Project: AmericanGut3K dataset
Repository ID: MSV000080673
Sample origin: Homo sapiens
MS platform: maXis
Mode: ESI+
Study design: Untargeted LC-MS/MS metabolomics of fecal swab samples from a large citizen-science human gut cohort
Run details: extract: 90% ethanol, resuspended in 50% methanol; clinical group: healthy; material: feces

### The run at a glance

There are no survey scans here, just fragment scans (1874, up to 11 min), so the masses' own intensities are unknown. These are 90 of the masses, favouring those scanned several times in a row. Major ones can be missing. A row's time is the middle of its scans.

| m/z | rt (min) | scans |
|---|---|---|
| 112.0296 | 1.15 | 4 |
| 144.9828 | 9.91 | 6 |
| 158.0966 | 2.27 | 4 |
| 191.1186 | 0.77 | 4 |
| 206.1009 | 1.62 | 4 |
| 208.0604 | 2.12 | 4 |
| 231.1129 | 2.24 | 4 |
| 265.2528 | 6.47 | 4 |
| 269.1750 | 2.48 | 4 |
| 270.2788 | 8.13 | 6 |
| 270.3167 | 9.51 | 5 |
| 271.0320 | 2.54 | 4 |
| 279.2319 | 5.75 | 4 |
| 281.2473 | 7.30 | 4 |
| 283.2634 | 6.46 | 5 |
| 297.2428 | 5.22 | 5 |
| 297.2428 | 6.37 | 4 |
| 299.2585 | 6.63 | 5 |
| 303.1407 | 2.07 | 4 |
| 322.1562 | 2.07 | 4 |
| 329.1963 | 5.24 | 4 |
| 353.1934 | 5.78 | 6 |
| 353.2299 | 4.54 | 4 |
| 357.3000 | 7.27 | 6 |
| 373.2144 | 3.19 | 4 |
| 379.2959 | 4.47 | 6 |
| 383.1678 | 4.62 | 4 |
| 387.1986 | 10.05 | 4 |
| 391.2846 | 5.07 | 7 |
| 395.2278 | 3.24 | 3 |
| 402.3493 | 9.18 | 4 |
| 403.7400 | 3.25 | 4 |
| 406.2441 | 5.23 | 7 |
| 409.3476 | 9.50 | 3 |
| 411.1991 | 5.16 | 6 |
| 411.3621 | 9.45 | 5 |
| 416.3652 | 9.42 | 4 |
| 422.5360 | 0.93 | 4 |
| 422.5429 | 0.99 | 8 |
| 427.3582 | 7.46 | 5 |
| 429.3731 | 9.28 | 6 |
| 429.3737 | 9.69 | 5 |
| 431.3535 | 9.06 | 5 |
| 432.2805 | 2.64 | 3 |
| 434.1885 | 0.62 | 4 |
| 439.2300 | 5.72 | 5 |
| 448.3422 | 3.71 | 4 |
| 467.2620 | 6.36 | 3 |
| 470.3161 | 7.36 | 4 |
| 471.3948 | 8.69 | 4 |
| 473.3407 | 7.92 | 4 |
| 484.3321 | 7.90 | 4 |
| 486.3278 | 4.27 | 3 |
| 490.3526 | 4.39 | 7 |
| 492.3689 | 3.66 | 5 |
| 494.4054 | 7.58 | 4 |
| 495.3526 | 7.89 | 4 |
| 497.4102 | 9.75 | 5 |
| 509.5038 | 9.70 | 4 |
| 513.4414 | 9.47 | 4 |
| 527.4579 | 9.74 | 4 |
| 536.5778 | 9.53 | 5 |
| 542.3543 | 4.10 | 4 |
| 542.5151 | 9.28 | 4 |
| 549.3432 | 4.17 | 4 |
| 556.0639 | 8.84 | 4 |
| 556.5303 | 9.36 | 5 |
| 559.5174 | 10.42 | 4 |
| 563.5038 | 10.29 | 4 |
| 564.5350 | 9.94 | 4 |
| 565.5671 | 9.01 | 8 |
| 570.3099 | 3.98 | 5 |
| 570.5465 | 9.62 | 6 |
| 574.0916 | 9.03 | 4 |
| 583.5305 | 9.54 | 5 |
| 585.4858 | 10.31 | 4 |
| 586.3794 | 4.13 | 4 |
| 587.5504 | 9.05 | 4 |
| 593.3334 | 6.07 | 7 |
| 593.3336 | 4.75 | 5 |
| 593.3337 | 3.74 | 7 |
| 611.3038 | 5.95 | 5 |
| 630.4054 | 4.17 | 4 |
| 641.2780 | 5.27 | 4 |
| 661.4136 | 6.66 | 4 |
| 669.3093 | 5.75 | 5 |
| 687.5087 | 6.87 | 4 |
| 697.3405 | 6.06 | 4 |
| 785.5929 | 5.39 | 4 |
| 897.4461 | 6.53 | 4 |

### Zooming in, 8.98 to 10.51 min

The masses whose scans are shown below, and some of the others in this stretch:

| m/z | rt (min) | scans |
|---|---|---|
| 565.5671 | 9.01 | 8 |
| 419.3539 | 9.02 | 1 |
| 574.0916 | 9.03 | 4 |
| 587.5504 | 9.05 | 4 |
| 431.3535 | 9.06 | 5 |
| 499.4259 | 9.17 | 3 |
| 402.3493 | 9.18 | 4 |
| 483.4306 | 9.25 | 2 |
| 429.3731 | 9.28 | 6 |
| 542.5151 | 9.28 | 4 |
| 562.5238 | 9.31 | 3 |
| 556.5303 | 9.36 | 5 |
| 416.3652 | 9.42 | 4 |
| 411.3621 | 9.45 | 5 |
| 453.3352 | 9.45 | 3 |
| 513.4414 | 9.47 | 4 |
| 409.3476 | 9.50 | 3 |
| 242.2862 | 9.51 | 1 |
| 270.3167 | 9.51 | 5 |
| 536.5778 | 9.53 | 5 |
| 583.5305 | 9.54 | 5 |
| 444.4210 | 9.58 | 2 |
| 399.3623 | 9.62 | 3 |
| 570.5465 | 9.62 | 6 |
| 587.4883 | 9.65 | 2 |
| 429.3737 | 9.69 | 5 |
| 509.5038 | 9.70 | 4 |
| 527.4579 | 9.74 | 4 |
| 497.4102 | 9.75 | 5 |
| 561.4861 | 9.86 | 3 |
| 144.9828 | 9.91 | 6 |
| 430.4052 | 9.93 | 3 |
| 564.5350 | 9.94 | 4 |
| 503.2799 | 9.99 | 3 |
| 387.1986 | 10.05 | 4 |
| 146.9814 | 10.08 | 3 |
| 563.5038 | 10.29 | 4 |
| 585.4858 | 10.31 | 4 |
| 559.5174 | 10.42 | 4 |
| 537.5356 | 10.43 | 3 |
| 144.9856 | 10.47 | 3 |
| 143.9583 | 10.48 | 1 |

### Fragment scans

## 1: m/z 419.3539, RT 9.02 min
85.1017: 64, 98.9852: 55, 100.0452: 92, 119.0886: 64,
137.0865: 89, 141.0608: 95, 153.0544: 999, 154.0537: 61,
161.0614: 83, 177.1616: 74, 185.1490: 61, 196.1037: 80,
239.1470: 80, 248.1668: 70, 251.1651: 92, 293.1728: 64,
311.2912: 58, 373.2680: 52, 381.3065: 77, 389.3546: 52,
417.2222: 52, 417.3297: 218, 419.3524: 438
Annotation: Tentative composition C27H47O3+. This scan alone may not settle the call. Confidence 0.77.
Peaks: 419.3524 precursor; 251.1651 C15H23O3+; 153.0544 C8H9O3+; 85.1017 C6H13+

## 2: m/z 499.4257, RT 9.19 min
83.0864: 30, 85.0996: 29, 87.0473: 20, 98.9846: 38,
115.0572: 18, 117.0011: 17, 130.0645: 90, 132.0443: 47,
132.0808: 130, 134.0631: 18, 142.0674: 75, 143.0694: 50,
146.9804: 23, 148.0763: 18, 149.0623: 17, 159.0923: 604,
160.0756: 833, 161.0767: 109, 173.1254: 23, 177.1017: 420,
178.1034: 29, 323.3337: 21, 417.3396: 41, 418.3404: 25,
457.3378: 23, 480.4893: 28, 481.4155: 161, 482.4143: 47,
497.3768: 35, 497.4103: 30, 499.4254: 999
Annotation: [M+H]+ of C32H54N2O2; probably N-behenoyl-5-hydroxytryptamide, CCCCCCCCCCCCCCCCCCCCCC(=O)NCCc1c[nH]c2ccc(O)cc12 or a near isomer. Confidence 0.74. Likely class: Indoles and derivatives.
Peaks: 499.4254 precursor; 481.4155 C32H53N2O+; 177.1017 C10H13N2O+; 160.0756 C10H10NO+; 159.0923 C10H11N2+; 132.0808 C9H10N+; 132.0443 C8H6NO+; 130.0645 C9H8N+

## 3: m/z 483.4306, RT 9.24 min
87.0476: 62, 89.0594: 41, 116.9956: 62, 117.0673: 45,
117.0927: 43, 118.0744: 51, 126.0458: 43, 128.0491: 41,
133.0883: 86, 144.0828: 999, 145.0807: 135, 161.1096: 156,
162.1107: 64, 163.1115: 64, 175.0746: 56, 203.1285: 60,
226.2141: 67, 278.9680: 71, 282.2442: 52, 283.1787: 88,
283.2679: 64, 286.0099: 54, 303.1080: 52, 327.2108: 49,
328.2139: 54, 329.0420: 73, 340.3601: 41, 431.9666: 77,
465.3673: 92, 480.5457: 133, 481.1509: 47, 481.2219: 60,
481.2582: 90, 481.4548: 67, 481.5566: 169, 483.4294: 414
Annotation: Ion formula C32H55N2O+; adduct and structure open. Some main peaks are unassigned, so the spectrum may be mixed.

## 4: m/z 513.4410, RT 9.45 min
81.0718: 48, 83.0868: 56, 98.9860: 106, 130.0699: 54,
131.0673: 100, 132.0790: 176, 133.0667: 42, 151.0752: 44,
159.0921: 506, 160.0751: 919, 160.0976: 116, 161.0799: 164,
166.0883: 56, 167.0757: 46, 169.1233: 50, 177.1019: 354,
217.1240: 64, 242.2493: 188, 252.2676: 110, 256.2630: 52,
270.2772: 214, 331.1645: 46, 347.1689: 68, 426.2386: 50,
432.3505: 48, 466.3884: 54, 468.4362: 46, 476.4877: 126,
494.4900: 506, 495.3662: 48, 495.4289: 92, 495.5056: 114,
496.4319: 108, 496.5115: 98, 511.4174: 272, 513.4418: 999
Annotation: [M+H]+ of C33H56N2O2; a weak lead is N-[2-(5-hydroxy-1H-indol-3-yl)ethyl]tricosanamide, CCCCCCCCCCCCCCCCCCCCCCC(=O)NCCc1c[nH]c2ccc(O)cc12 or something close to it.

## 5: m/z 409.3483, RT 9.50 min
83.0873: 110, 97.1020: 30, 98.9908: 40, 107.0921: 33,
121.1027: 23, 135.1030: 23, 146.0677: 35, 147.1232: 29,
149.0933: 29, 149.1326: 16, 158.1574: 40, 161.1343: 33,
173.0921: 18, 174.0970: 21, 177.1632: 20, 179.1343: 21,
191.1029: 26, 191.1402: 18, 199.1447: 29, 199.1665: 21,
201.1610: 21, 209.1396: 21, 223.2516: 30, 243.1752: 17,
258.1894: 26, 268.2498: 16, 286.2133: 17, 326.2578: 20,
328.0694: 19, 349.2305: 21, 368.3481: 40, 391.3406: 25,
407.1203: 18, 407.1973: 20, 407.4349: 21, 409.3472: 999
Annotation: Tentative composition C29H45O+. This scan alone may not settle the call.

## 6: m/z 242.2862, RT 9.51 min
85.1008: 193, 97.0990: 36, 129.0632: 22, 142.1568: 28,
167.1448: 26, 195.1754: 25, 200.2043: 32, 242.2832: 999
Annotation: Ion formula C16H36N+; adduct and structure open. Confidence 0.92.
Peaks: 242.2832 precursor; 85.1008 C6H13+

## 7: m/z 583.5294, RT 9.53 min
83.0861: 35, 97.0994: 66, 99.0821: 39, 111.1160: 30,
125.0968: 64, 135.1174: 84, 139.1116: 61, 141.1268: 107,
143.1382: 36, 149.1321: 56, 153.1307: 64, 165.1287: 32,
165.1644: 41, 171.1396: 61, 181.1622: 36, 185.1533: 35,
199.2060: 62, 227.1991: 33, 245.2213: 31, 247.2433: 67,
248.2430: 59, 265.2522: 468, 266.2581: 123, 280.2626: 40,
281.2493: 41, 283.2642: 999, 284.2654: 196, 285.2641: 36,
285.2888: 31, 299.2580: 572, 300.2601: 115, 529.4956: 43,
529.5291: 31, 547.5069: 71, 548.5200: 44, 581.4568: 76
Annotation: C36H71O5+; most likely C36H70O5 as [M+H]+. No structure assigned. Confidence 0.94. Likely class: Fatty Acyls.
Peaks: 299.2580 C18H35O3+; 283.2642 C18H35O2+; 265.2522 C18H33O+; 199.2060 C13H27O+; 165.1644 C12H21+; 149.1321 C11H17+; 141.1268 C9H17O+; 139.1116 C9H15O+; 135.1174 C10H15+; 125.0968 C8H13O+
Ranked candidates for C36H70O5 [M+H]+: 12-(12-hydroxyoctadecanoyloxy)octadecanoic acid, CCCCCCC(O)CCCCCCCCCCC(=O)OC(CCCCCC)CCCCCCCCCCC(=O)O, p=13%; 12-(7-hydroxyoctadecanoyloxy)octadecanoic acid, CCCCCCCCCCCC(O)CCCCCC(=O)OC(CCCCCC)CCCCCCCCCCC(=O)O, p=6%; not listed, p=81%

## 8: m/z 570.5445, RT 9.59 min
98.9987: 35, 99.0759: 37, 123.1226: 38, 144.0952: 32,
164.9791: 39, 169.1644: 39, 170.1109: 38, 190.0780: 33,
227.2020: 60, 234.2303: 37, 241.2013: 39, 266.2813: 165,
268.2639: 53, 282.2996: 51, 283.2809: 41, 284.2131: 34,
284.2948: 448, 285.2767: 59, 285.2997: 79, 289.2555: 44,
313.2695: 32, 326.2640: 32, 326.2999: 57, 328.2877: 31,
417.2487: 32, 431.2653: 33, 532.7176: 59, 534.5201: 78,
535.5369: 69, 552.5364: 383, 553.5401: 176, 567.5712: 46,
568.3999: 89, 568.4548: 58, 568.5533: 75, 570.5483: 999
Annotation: Probably Cer 35:0;O3, C35H71NO4, as [M+H]+.

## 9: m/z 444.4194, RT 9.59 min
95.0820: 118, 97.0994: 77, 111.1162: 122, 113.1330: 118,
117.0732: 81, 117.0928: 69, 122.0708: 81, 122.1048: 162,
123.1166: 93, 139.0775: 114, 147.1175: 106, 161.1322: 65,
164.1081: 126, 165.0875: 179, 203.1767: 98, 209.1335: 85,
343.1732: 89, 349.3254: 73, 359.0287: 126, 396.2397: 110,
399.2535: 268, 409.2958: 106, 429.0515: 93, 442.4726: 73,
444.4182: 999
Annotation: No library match. No confident formula. Low-mass fragments fit 161.1322 C12H17+, 147.1175 C11H15+, 123.1166 C9H15+, 113.1330 C8H17+.

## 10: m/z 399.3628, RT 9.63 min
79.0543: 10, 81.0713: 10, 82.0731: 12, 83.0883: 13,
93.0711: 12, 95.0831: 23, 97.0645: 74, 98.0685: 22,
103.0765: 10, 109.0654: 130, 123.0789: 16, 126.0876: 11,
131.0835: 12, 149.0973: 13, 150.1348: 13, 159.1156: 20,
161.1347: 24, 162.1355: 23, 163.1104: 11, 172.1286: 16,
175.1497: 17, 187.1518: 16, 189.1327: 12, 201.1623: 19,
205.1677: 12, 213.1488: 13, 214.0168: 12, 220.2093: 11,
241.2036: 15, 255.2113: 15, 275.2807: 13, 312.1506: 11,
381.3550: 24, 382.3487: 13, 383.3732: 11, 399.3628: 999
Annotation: C28H47O+; most likely C28H46O as [M+H]+. No structure assigned.

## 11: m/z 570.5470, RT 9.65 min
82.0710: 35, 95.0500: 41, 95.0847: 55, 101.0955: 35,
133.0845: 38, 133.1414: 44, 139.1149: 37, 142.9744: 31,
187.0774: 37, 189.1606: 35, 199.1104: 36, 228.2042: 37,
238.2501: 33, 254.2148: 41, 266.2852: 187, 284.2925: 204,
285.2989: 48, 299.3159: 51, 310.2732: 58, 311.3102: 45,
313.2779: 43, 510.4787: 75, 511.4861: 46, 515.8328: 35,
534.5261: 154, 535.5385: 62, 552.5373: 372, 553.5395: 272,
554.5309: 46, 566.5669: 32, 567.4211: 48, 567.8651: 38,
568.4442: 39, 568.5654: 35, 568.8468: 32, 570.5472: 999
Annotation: A weak lead: Cer 35:0;O3, C35H71NO4, [M+H]+.

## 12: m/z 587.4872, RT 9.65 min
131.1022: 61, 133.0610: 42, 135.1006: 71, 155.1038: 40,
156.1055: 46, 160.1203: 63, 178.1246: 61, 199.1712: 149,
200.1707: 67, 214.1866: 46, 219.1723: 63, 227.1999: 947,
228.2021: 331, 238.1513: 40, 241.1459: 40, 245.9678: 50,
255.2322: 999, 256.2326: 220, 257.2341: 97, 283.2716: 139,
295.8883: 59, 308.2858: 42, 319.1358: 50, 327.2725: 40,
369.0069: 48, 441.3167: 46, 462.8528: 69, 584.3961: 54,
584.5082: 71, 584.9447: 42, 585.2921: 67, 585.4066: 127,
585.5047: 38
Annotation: Tentative composition C34H67O7+. This scan alone may not settle the call. Confidence 0.86.
Peaks: 255.2322 C16H31O2+; 227.1999 C14H27O2+

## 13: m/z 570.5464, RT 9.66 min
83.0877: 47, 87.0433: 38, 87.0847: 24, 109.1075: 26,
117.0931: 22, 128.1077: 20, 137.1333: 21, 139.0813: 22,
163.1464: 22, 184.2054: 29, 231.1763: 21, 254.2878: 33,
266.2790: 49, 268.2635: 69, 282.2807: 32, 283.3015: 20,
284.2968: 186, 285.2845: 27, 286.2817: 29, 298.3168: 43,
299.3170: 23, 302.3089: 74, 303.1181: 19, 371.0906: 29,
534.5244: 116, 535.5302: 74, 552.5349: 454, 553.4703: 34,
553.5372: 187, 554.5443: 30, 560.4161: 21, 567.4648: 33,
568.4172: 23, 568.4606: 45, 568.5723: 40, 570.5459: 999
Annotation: C35H72NO4+; most likely C35H71NO4 as [M+H]+. No structure assigned. Confidence 0.92. Likely class: Sphingolipids. This scan alone may not settle the call.
Peaks: 570.5459 precursor; 552.5349 C35H70NO3+; 534.5244 C35H68NO2+; 268.2635 C17H34NO+; 184.2054 C12H26N+; 137.1333 C10H17+; 128.1077 C7H14NO+; 87.0433 C4H7O2+

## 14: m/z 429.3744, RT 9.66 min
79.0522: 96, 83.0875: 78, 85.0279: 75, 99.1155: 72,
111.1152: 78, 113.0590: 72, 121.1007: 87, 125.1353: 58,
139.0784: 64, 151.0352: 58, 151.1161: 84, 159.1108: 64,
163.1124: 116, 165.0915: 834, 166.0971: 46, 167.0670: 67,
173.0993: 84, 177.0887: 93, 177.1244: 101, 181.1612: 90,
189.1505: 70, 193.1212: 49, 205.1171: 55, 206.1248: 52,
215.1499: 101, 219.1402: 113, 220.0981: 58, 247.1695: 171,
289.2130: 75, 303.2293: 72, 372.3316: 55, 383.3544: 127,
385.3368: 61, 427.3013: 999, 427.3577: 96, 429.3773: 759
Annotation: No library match. No confident formula. Low-mass fragments fit 165.0915 C10H13O2+, 163.1124 C11H15O+.

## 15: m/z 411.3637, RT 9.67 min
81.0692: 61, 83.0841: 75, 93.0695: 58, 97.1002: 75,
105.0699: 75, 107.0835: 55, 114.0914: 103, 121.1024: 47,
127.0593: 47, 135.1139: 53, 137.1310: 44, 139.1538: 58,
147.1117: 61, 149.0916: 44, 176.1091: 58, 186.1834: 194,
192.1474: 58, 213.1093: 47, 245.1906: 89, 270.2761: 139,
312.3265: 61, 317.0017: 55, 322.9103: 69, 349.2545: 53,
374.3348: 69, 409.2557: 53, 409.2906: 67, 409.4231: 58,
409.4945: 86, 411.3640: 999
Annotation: Tentative composition C29H47O+. This scan alone may not settle the call.

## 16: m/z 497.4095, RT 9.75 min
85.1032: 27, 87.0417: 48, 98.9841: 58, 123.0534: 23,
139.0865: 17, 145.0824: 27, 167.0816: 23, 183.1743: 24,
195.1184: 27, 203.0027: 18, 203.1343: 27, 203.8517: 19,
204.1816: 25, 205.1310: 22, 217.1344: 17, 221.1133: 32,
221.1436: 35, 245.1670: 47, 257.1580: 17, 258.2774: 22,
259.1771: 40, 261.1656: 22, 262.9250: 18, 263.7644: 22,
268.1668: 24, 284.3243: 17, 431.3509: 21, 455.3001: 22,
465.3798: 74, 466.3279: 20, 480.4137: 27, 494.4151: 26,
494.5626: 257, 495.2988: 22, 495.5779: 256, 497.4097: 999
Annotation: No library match. No confident formula. Low-mass fragments fit 167.0816 C8H11N2O2+, 139.0865 C7H11N2O+.

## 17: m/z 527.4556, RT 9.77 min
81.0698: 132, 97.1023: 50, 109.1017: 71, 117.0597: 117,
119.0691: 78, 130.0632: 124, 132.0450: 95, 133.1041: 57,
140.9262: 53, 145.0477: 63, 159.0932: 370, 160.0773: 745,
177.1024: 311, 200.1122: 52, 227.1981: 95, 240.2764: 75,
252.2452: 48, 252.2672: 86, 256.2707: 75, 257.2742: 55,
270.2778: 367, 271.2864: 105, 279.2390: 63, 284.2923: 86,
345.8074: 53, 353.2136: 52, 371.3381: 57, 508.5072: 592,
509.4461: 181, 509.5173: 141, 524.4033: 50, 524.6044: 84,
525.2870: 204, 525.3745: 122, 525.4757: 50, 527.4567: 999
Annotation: Tentative composition C34H59N2O2+. This scan alone may not settle the call.

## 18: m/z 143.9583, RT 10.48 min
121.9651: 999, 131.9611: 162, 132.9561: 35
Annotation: Likely inorganic or metal-containing ion. Confidence 0.80.

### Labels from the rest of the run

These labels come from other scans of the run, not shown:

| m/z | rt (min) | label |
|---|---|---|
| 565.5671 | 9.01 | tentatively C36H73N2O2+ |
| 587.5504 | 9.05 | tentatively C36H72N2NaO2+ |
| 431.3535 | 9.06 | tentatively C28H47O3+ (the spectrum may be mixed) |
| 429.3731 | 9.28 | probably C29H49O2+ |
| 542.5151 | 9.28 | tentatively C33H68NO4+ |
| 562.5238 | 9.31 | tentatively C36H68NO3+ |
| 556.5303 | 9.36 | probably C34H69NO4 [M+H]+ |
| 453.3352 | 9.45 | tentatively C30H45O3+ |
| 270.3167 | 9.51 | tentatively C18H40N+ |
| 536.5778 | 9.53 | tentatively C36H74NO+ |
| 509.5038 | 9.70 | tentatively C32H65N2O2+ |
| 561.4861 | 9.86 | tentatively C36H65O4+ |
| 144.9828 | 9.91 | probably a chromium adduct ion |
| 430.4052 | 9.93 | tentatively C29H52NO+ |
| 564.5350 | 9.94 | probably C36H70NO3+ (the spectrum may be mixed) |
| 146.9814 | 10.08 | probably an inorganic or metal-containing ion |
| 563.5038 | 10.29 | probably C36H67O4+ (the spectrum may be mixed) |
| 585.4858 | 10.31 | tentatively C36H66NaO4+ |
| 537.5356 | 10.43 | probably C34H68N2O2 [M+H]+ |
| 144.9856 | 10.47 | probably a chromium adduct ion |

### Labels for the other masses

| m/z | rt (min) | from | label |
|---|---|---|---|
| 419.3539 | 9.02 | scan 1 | tentatively C27H47O3+ |
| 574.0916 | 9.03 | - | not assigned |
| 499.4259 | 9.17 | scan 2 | likely N-behenoyl-5-hydroxytryptamide or an isomer, C32H54N2O2 [M+H]+ |
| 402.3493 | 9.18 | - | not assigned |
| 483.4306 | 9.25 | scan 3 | probably C32H55N2O+ (the spectrum may be mixed) |
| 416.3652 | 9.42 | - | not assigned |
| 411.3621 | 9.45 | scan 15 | tentatively C29H47O+ |
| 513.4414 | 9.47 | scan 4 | tentatively N-[2-(5-hydroxy-1H-indol-3-yl)ethyl]tricosanamide or an isomer, C33H56N2O2 [M+H]+ |
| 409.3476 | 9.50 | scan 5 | tentatively C29H45O+ |
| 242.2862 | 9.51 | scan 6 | C16H36N+ |
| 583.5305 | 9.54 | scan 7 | probably C36H70O5 [M+H]+ |
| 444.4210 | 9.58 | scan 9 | not assigned |
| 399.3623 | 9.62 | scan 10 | probably C28H46O [M+H]+ |
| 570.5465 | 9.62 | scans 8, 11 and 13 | likely Cer 35:0;O3, C35H71NO4 [M+H]+ |
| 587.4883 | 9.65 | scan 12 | tentatively C34H67O7+ |
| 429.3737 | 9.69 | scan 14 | not assigned |
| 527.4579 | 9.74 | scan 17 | tentatively C34H59N2O2+ |
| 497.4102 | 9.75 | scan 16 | not assigned |
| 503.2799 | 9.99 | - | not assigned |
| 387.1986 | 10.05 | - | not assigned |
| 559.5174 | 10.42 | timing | probably [M+Na]+ of the molecule that gives 537.5356 (C34H68N2O2) |
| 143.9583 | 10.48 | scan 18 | probably an inorganic or metal-containing ion |

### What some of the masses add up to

- At 10.43 min, 2 masses probably come from one molecule, C34H68N2O2: 537.5356 [M+H]+ and 559.5174 [M+Na]+.